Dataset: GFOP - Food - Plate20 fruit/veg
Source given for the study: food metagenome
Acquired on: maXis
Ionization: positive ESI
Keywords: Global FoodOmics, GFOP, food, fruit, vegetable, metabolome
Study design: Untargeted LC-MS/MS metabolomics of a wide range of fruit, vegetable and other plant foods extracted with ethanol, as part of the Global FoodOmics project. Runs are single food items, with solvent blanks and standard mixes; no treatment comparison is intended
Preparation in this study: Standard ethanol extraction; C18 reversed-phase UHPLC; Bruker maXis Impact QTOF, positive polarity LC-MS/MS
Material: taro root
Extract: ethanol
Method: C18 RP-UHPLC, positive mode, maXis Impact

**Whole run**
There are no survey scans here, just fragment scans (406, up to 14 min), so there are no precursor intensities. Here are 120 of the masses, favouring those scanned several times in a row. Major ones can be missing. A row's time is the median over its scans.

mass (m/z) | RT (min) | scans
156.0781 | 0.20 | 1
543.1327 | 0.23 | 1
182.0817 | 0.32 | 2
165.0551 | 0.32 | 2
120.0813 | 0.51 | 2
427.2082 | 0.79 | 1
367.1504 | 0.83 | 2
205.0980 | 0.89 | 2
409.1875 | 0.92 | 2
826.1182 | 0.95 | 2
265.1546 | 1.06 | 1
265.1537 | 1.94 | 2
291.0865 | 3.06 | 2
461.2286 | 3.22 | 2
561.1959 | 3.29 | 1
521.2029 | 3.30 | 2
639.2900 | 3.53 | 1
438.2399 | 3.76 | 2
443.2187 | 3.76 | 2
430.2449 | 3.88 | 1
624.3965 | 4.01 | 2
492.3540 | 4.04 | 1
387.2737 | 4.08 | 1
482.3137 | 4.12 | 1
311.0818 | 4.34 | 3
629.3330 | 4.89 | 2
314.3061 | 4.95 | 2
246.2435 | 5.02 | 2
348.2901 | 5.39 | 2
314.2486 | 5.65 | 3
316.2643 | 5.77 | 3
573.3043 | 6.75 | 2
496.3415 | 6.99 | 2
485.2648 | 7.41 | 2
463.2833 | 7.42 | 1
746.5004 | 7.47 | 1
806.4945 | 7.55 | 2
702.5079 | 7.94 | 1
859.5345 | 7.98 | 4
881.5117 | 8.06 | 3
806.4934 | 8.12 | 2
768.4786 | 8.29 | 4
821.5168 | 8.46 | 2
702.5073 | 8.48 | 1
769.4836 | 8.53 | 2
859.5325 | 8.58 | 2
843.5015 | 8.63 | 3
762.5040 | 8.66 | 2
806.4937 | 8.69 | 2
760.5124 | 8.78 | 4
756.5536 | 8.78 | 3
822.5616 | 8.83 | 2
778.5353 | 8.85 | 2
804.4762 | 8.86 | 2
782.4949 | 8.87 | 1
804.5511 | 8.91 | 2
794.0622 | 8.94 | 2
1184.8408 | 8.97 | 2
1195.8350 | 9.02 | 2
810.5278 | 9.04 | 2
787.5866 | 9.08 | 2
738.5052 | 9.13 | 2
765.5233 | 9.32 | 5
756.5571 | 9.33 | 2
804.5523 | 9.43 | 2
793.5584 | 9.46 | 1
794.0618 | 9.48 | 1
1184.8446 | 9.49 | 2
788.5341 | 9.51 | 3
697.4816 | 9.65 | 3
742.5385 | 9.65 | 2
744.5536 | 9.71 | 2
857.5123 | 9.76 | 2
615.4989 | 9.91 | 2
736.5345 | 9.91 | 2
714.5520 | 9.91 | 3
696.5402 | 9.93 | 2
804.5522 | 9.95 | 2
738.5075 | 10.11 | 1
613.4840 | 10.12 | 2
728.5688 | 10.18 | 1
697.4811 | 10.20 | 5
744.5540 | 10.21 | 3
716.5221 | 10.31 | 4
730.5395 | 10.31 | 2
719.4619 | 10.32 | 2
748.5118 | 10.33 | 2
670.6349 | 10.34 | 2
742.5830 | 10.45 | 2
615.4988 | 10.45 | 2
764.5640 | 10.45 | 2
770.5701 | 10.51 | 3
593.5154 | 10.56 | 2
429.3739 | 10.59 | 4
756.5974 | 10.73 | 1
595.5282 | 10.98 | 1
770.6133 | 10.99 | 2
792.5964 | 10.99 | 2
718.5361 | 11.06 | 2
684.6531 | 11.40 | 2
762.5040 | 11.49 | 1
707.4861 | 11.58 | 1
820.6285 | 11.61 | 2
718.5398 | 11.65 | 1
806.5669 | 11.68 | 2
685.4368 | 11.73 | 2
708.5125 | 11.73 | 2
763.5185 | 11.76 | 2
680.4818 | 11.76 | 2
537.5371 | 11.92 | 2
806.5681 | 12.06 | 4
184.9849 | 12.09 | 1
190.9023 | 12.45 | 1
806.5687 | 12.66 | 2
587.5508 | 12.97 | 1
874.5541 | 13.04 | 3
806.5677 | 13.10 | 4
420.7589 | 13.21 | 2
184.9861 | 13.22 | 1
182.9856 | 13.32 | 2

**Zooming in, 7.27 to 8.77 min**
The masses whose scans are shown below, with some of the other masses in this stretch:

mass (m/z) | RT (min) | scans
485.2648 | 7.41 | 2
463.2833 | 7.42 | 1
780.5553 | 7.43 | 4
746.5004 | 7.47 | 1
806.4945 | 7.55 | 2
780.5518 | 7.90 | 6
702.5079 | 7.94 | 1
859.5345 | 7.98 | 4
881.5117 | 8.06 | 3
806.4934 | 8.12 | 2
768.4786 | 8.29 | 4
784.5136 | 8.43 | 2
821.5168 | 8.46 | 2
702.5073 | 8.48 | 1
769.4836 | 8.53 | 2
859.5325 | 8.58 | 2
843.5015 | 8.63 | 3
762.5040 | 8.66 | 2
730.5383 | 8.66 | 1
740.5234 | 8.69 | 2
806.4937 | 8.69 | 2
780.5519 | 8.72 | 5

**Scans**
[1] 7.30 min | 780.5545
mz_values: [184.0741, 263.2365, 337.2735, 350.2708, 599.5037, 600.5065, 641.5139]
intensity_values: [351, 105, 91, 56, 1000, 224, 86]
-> Ion C44H79NO8P+, likely [M+H]+ of C44H78NO8P; structure open. (p = 0.88).
Structure candidates for C44H78NO8P [M+H]+, most likely first: PE-NMe(18:2(9Z,12Z)/20:3(5Z,8Z,11Z)), CCCCCC=CCC=CCCCCCCCC(=O)OCC(COP(=O)(O)OCCNC)OC(=O)CCCC=CCC=CCC=CCCCCCCCC 23% | PE-NMe(20:3(8Z,11Z,14Z)/18:2(9Z,12Z)), CCCCCC=CCC=CCC=CCCCCCCC(=O)OCC(COP(=O)(O)OCCNC)OC(=O)CCCCCCCC=CCC=CCCCCC 16% | other 61%
Peak formulas, by exact mass: 599.5037 = C39H67O4+ | 350.2708 = C21H36NO3+ | 337.2735 = C21H37O3+ | 263.2365 = C18H31O+ | 184.0741 = C5H15NO4P+

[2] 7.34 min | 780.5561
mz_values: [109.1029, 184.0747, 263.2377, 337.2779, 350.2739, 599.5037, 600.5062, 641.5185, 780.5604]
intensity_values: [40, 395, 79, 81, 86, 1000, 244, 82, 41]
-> Ion C44H79NO8P+, likely [M+H]+ of C44H78NO8P; structure open. (p = 0.88).
Structure candidates for C44H78NO8P [M+H]+, most likely first: PE-NMe(18:2(9Z,12Z)/20:3(5Z,8Z,11Z)), CCCCCC=CCC=CCCCCCCCC(=O)OCC(COP(=O)(O)OCCNC)OC(=O)CCCC=CCC=CCC=CCCCCCCCC 23% | PE-NMe(20:3(8Z,11Z,14Z)/18:2(9Z,12Z)), CCCCCC=CCC=CCC=CCCCCCCC(=O)OCC(COP(=O)(O)OCCNC)OC(=O)CCCCCCCC=CCC=CCCCCC 16% | other 61%
Peak formulas, by exact mass: 780.5604 = C44H79NO8P+ (precursor) | 599.5037 = C39H67O4+ | 263.2377 = C18H31O+ | 184.0747 = C5H15NO4P+

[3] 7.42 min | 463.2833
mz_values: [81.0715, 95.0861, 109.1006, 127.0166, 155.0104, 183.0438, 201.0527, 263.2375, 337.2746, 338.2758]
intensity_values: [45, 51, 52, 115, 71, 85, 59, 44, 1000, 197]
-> [M+H]+ of C23H43O7P; a weak lead is CCCCCC=CCC=CCCCCCCCC(=O)OCC(O)COP(=O)(O)OCC or something close to it. (p = 0.53).
Structure candidates for C23H43O7P [M+H]+, most likely first: CCCCCC=CCC=CCCCCCCCC(=O)OCC(O)COP(=O)(O)OCC 41% | CCCCCC=CCC=CCCCCCCCC(=O)OC(CO)COP(=O)(O)OCC (in silico) 5% | other 54%
Peak formulas, by exact mass: 337.2746 = C21H37O3+ | 263.2375 = C18H31O+ | 201.0527 = C5H14O6P+ | 183.0438 = C12H7O2+ | 155.0104 = C3H8O5P+ | 127.0166 = C2H8O4P+ | 109.1006 = C8H13+ | 95.0861 = C7H11+

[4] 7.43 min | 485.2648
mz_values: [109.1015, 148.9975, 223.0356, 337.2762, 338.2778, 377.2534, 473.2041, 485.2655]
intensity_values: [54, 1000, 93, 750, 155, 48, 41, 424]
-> Comes out with scan 3, and the two masses fit one molecule, C23H43O7P, as [M+H]+ there and [M+Na]+ here. [M+Na]+ of C23H43O7P; a weak lead is CCCCCC=CCC=CCCCCCCCC(=O)OCC(O)COP(=O)(O)OCC or something close to it. (p = 0.52).
Structure candidates for C23H43O7P [M+Na]+, most likely first: CCCCCC=CCC=CCCCCCCCC(=O)OCC(O)COP(=O)(O)OCC 35% | CCCCCC=CCC=CCCCCCCCC(=O)OCC(O)COP(=O)(OC)OC (in silico) 7% | other 58%
Peak formulas, by exact mass: 485.2655 = C23H43NaO7P+ (precursor) | 337.2762 = C21H37O3+ | 223.0356 = C5H13NaO6P+ | 148.9975 = C2H7NaO4P+ | 109.1015 = C8H13+

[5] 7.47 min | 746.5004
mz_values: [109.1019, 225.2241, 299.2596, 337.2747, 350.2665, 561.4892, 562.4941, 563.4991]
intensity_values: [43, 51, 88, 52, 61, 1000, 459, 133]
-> [M+H]+ of PS 33:2, C39H72NO10P (rule-based lipid annotation).
Peak formulas, by exact mass: 561.4892 = C36H65O4+ | 337.2747 = C21H37O3+ | 299.2596 = C18H35O3+ | 109.1019 = C8H13+

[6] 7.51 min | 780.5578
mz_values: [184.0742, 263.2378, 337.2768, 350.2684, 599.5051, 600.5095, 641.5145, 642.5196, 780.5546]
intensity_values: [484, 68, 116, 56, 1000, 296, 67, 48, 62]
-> Ion C44H79NO8P+, likely [M+H]+ of C44H78NO8P; structure open. (p = 0.88).
Structure candidates for C44H78NO8P [M+H]+, most likely first: PE-NMe(18:2(9Z,12Z)/20:3(5Z,8Z,11Z)), CCCCCC=CCC=CCCCCCCCC(=O)OCC(COP(=O)(O)OCCNC)OC(=O)CCCC=CCC=CCC=CCCCCCCCC 23% | PE-NMe(20:3(8Z,11Z,14Z)/18:2(9Z,12Z)), CCCCCC=CCC=CCC=CCCCCCCC(=O)OCC(COP(=O)(O)OCCNC)OC(=O)CCCCCCCC=CCC=CCCCCC 16% | other 61%
Peak formulas, by exact mass: 780.5546 = C44H79NO8P+ (precursor) | 642.5196 = C37H73NO5P+ | 599.5051 = C39H67O4+ | 350.2684 = C21H36NO3+ | 337.2768 = C21H37O3+ | 263.2378 = C18H31O+ | 184.0742 = C5H15NO4P+

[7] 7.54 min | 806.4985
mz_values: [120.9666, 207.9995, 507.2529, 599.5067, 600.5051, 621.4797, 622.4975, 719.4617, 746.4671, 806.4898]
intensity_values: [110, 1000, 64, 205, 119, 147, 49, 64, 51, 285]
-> Ion C42H74NNaO10P+, likely [M+Na]+ of C42H74NO10P; structure open. (p = 0.97).
Peak formulas, by exact mass: 806.4898 = C42H74NNaO10P+ (precursor) | 207.9995 = C3H8NNaO6P+

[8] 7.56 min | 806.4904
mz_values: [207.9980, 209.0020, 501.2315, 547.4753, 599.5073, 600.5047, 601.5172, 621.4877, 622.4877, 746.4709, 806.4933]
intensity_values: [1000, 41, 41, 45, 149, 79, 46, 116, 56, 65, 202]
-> Ion C42H74NNaO10P+, likely [M+Na]+ of C42H74NO10P; structure open. (p = 0.96).
Peak formulas, by exact mass: 806.4933 = C42H74NNaO10P+ (precursor) | 746.4709 = C40H70NNaO8P+ (loss of C2H4O2) | 207.9980 = C3H8NNaO6P+

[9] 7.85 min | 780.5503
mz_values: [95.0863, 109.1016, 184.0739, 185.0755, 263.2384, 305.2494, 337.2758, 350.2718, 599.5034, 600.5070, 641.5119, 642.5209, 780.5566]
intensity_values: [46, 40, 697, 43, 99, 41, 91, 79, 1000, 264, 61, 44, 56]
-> Ion C44H79NO8P+, likely [M+H]+ of C44H78NO8P; structure open. (p = 0.88). Class: Glycerophospholipids.
Structure candidates for C44H78NO8P [M+H]+, most likely first: PE-NMe(18:2(9Z,12Z)/20:3(5Z,8Z,11Z)), CCCCCC=CCC=CCCCCCCCC(=O)OCC(COP(=O)(O)OCCNC)OC(=O)CCCC=CCC=CCC=CCCCCCCCC 23% | PE-NMe(20:3(8Z,11Z,14Z)/18:2(9Z,12Z)), CCCCCC=CCC=CCC=CCCCCCCC(=O)OCC(COP(=O)(O)OCCNC)OC(=O)CCCCCCCC=CCC=CCCCCC 16% | other 61%
Peak formulas, by exact mass: 780.5566 = C44H79NO8P+ (precursor) | 642.5209 = C37H73NO5P+ | 599.5034 = C39H67O4+ | 350.2718 = C21H36NO3+ | 337.2758 = C21H37O3+ | 305.2494 = C20H33O2+ | 263.2384 = C18H31O+ | 184.0739 = C5H15NO4P+ | 109.1016 = C8H13+ | 95.0863 = C7H11+

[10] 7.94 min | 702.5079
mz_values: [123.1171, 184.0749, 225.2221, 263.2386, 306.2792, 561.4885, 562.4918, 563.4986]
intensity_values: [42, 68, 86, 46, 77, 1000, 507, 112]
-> The ion is C38H73NO8P+. (p = 1.00). Class: Glycerophospholipids.
Peak formulas, by exact mass: 561.4885 = C36H65O4+ | 306.2792 = C20H36NO+ | 263.2386 = C18H31O+ | 225.2221 = C15H29O+ | 123.1171 = C9H15+

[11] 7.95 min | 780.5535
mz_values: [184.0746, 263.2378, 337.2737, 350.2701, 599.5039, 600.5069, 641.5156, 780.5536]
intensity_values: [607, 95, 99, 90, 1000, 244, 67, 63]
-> [M+H]+ of PC 36:5, C44H78NO8P (rule-based lipid annotation).
Peak formulas, by exact mass: 780.5536 = C44H79NO8P+ (precursor) | 599.5039 = C39H67O4+ | 350.2701 = C21H36NO3+ | 337.2737 = C21H37O3+ | 263.2378 = C18H31O+ | 184.0746 = C5H15NO4P+

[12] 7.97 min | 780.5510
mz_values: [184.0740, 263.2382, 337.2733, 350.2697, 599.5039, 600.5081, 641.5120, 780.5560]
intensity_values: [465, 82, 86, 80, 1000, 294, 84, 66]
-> Ion C44H79NO8P+, likely [M+H]+ of C44H78NO8P; structure open. (p = 0.88).
Structure candidates for C44H78NO8P [M+H]+, most likely first: PE-NMe(18:2(9Z,12Z)/20:3(5Z,8Z,11Z)), CCCCCC=CCC=CCCCCCCCC(=O)OCC(COP(=O)(O)OCCNC)OC(=O)CCCC=CCC=CCC=CCCCCCCCC 23% | PE-NMe(20:3(8Z,11Z,14Z)/18:2(9Z,12Z)), CCCCCC=CCC=CCC=CCCCCCCC(=O)OCC(COP(=O)(O)OCCNC)OC(=O)CCCCCCCC=CCC=CCCCCC 16% | other 61%
Peak formulas, by exact mass: 780.5560 = C44H79NO8P+ (precursor) | 599.5039 = C39H67O4+ | 350.2697 = C21H36NO3+ | 337.2733 = C21H37O3+ | 263.2382 = C18H31O+ | 184.0740 = C5H15NO4P+

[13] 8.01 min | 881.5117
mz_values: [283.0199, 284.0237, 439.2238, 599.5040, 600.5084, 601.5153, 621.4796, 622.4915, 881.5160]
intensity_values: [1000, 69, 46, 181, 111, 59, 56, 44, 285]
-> Ion C45H79NaO13P+, likely [M+Na]+ of C45H79O13P; structure open. (p = 0.98). Class: Glycerophospholipids.
Peak formulas, by exact mass: 881.5160 = C45H79NaO13P+ (precursor) | 283.0199 = C6H13NaO9P+

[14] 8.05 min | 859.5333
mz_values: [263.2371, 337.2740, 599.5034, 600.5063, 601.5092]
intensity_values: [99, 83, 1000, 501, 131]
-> Appears at about the same time as scan 13, and the two masses fit one molecule, C45H79O13P, as [M+Na]+ there and [M+H]+ here. That would make the ion C45H80O13P+.
Peak formulas, by exact mass: 599.5034 = C39H67O4+ | 337.2740 = C21H37O3+ | 263.2371 = C18H31O+

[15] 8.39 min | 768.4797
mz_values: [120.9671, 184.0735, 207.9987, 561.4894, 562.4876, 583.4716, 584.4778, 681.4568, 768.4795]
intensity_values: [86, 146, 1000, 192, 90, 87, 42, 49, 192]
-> Ion C39H72NNaO10P+, likely [M+Na]+ of C39H72NO10P; structure open. (p = 0.98). Class: Glycerophospholipids.
Peak formulas, by exact mass: 768.4795 = C39H72NNaO10P+ (precursor) | 562.4876 = C35H64NO4+ | 207.9987 = C3H8NNaO6P+

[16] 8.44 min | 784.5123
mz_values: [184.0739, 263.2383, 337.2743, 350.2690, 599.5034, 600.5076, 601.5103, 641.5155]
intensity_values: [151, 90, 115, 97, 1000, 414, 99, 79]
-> phosphatidylserine; PS 36:4; C42H74NO10P; [M+H]+.
Peak formulas, by exact mass: 641.5155 = C41H69O5+ | 599.5034 = C39H67O4+ | 350.2690 = C21H36NO3+ | 337.2743 = C21H37O3+ | 263.2383 = C18H31O+

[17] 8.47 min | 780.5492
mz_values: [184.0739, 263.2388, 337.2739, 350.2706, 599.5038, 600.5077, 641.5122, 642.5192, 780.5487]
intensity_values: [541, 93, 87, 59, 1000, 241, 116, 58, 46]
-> Ion C44H79NO8P+, likely [M+H]+ of C44H78NO8P; structure open. (p = 0.87).
Structure candidates for C44H78NO8P [M+H]+, most likely first: PE-NMe(18:2(9Z,12Z)/20:3(5Z,8Z,11Z)), CCCCCC=CCC=CCCCCCCCC(=O)OCC(COP(=O)(O)OCCNC)OC(=O)CCCC=CCC=CCC=CCCCCCCCC 23% | PE-NMe(20:3(8Z,11Z,14Z)/18:2(9Z,12Z)), CCCCCC=CCC=CCC=CCCCCCCC(=O)OCC(COP(=O)(O)OCCNC)OC(=O)CCCCCCCC=CCC=CCCCCC 16% | other 61%
Peak formulas, by exact mass: 780.5487 = C44H79NO8P+ (precursor) | 599.5038 = C39H67O4+ | 350.2706 = C21H36NO3+ | 337.2739 = C21H37O3+ | 263.2388 = C18H31O+ | 184.0739 = C5H15NO4P+

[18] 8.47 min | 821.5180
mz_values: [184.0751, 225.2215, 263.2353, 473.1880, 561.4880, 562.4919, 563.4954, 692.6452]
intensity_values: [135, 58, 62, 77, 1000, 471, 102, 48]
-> Lipid PI 33:2 (C42H77O13P, [M+H]+); chains and positions are not fixed. (p = 0.98).
Peak formulas, by exact mass: 561.4880 = C36H65O4+ | 225.2215 = C15H29O+

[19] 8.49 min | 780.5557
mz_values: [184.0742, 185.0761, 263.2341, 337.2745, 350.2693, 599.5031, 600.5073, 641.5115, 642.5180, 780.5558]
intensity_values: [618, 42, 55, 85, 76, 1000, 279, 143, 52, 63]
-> Lipid: PC 36:5 (C44H78NO8P, [M+H]+).
Peak formulas, by exact mass: 780.5558 = C44H79NO8P+ (precursor) | 599.5031 = C39H67O4+ | 350.2693 = C21H36NO3+ | 337.2745 = C21H37O3+ | 184.0742 = C5H15NO4P+

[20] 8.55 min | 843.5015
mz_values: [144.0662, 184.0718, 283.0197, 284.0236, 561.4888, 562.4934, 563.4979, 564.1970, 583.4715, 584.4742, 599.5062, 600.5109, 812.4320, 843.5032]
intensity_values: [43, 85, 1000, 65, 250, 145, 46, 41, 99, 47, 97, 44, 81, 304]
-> Ion C42H77NaO13P+, likely [M+Na]+ of C42H77O13P; structure open. (p = 0.90).
Peak formulas, by exact mass: 843.5032 = C42H77NaO13P+ (precursor) | 283.0197 = C6H13NaO9P+

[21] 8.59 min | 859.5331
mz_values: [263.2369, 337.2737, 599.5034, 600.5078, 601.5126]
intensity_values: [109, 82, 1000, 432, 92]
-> Ion C45H80O13P+, likely [M+H]+ of C45H79O13P; structure open. (p = 0.97).
Peak formulas, by exact mass: 599.5034 = C39H67O4+ | 337.2737 = C21H37O3+ | 263.2369 = C18H31O+

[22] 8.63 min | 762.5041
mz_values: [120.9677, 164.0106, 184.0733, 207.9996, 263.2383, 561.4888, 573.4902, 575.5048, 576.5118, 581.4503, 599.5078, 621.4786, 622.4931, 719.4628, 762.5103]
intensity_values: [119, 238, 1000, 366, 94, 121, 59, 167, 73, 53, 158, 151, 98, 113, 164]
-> Best ion formula, uncertain: C41H74NNaO8P+. (p = 0.59).
Peak formulas, by exact mass: 762.5103 = C41H74NNaO8P+ (precursor) | 719.4628 = C39H69NaO8P+ (loss of C2H5N) | 622.4931 = C35H70NNaO4P+ | 263.2383 = C18H31O+ | 207.9996 = C3H8NNaO6P+

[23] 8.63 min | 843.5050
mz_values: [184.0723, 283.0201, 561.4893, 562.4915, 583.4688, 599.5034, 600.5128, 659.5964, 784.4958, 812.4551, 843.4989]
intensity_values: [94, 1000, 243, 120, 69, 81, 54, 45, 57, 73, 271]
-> Ion C42H77NaO13P+, likely [M+Na]+ of C42H77O13P; structure open. (p = 0.90).
Peak formulas, by exact mass: 843.4989 = C42H77NaO13P+ (precursor) | 283.0201 = C6H13NaO9P+

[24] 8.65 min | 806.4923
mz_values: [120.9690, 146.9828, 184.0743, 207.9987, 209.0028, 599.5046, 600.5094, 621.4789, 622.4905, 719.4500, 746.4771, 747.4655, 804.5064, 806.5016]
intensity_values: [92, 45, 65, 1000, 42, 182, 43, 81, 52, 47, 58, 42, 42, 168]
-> Ion C42H74NNaO10P+, likely [M+Na]+ of C42H74NO10P; structure open. (p = 0.96).
Peak formulas, by exact mass: 806.5016 = C42H74NNaO10P+ (precursor) | 207.9987 = C3H8NNaO6P+ | 146.9828 = C2H5NaO4P+ | 120.9690 = C2H2O4P+

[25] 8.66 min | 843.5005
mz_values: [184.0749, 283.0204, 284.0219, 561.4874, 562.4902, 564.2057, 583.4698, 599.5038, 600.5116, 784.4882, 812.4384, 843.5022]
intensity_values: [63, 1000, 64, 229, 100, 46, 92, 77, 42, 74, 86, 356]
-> Ion C42H77NaO13P+, likely [M+Na]+ of C42H77O13P; structure open. (p = 0.90)

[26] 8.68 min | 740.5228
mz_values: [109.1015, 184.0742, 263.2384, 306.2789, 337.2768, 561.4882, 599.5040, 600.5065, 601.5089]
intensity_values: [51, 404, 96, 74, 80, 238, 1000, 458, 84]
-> The ion is C41H75NO8P+. (p = 1.00).
Peak formulas, by exact mass: 599.5040 = C39H67O4+ | 561.4882 = C36H65O4+ | 337.2768 = C21H37O3+ | 306.2789 = C20H36NO+ | 263.2384 = C18H31O+ | 184.0742 = C5H15NO4P+ | 109.1015 = C8H13+

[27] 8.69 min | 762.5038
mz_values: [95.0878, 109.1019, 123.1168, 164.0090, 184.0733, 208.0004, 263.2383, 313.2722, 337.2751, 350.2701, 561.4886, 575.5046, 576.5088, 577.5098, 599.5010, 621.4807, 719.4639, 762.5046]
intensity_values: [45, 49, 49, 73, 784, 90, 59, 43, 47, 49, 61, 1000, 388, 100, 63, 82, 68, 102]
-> Best ion formula, uncertain: C41H74NNaO8P+. (p = 0.59).
Peak formulas, by exact mass: 762.5046 = C41H74NNaO8P+ (precursor) | 719.4639 = C39H69NaO8P+ (loss of C2H5N) | 263.2383 = C18H31O+ | 164.0090 = C2H8NNaO4P+ | 123.1168 = C9H15+ | 109.1019 = C8H13+

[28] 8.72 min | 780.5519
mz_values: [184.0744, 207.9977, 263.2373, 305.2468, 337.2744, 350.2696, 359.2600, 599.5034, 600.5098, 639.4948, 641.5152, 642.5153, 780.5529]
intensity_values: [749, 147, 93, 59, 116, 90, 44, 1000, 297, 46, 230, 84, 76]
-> Lipid: PC 36:5 (C44H78NO8P, [M+H]+).
Peak formulas, by exact mass: 780.5529 = C44H79NO8P+ (precursor) | 599.5034 = C39H67O4+ | 359.2600 = C23H35O3+ | 350.2696 = C21H36NO3+ | 337.2744 = C21H37O3+ | 305.2468 = C20H33O2+ | 263.2373 = C18H31O+ | 184.0744 = C5H15NO4P+

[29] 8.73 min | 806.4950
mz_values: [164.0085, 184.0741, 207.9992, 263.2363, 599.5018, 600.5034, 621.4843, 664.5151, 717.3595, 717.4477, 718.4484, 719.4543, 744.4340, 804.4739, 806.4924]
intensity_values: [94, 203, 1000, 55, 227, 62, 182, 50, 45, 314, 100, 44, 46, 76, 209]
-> Ion C42H74NNaO10P+, likely [M+Na]+ of C42H74NO10P; structure open. (p = 0.91).
Peak formulas, by exact mass: 806.4924 = C42H74NNaO10P+ (precursor) | 207.9992 = C3H8NNaO6P+ | 164.0085 = C2H8NNaO4P+

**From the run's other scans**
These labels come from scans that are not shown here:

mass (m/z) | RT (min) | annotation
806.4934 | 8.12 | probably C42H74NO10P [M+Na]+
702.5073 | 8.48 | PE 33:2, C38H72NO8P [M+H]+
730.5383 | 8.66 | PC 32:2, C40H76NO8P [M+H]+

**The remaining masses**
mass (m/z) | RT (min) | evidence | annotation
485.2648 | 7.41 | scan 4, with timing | probably [M+Na]+ of the molecule that gives 463.2833 (tentatively CCCCCC=CCC=CCCCCCCCC(=O)OCC(O)COP(=O)(O)OCC or an isomer)
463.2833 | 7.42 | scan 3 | tentatively CCCCCC=CCC=CCCCCCCCC(=O)OCC(O)COP(=O)(O)OCC or an isomer, C23H43O7P [M+H]+
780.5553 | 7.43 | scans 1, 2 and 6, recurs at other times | probably C44H78NO8P [M+H]+ (perhaps background, or a peak's tail)
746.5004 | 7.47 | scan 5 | PS 33:2, C39H72NO10P [M+H]+
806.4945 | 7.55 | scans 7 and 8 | probably C42H74NO10P [M+Na]+
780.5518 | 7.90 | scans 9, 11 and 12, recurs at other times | PC 36:5, C44H78NO8P [M+H]+ (perhaps background, or a peak's tail)
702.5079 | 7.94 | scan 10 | C38H73NO8P+
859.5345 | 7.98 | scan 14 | probably C45H79O13P [M+H]+
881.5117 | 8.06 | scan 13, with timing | probably [M+Na]+ of the molecule that gives 859.5345 (C45H79O13P)
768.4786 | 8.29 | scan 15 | probably C39H72NO10P [M+Na]+
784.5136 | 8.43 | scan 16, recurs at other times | PS 36:4, C42H74NO10P [M+H]+ (perhaps background, or a peak's tail)
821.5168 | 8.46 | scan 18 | PI 33:2, C42H77O13P [M+H]+
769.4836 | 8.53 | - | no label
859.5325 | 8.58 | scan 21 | probably C45H79O13P [M+H]+
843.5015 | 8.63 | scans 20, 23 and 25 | probably C42H77O13P [M+Na]+
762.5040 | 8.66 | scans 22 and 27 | tentatively C41H74NNaO8P+
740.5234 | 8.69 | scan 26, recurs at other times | C41H75NO8P+ (perhaps background, or a peak's tail)
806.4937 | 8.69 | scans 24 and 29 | probably C42H74NO10P [M+Na]+
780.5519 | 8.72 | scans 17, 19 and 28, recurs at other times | PC 36:5, C44H78NO8P [M+H]+ (perhaps background, or a peak's tail)

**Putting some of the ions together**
- At 7.42 min, 2 masses probably come from one molecule, tentatively CCCCCC=CCC=CCCCCCCCC(=O)OCC(O)COP(=O)(O)OCC or an isomer (C23H43O7P): 463.2833 [M+H]+ and 485.2648 [M+Na]+.
- At 7.98 min, 2 masses probably come from one molecule, C45H79O13P: 859.5345 [M+H]+ and 881.5117 [M+Na]+.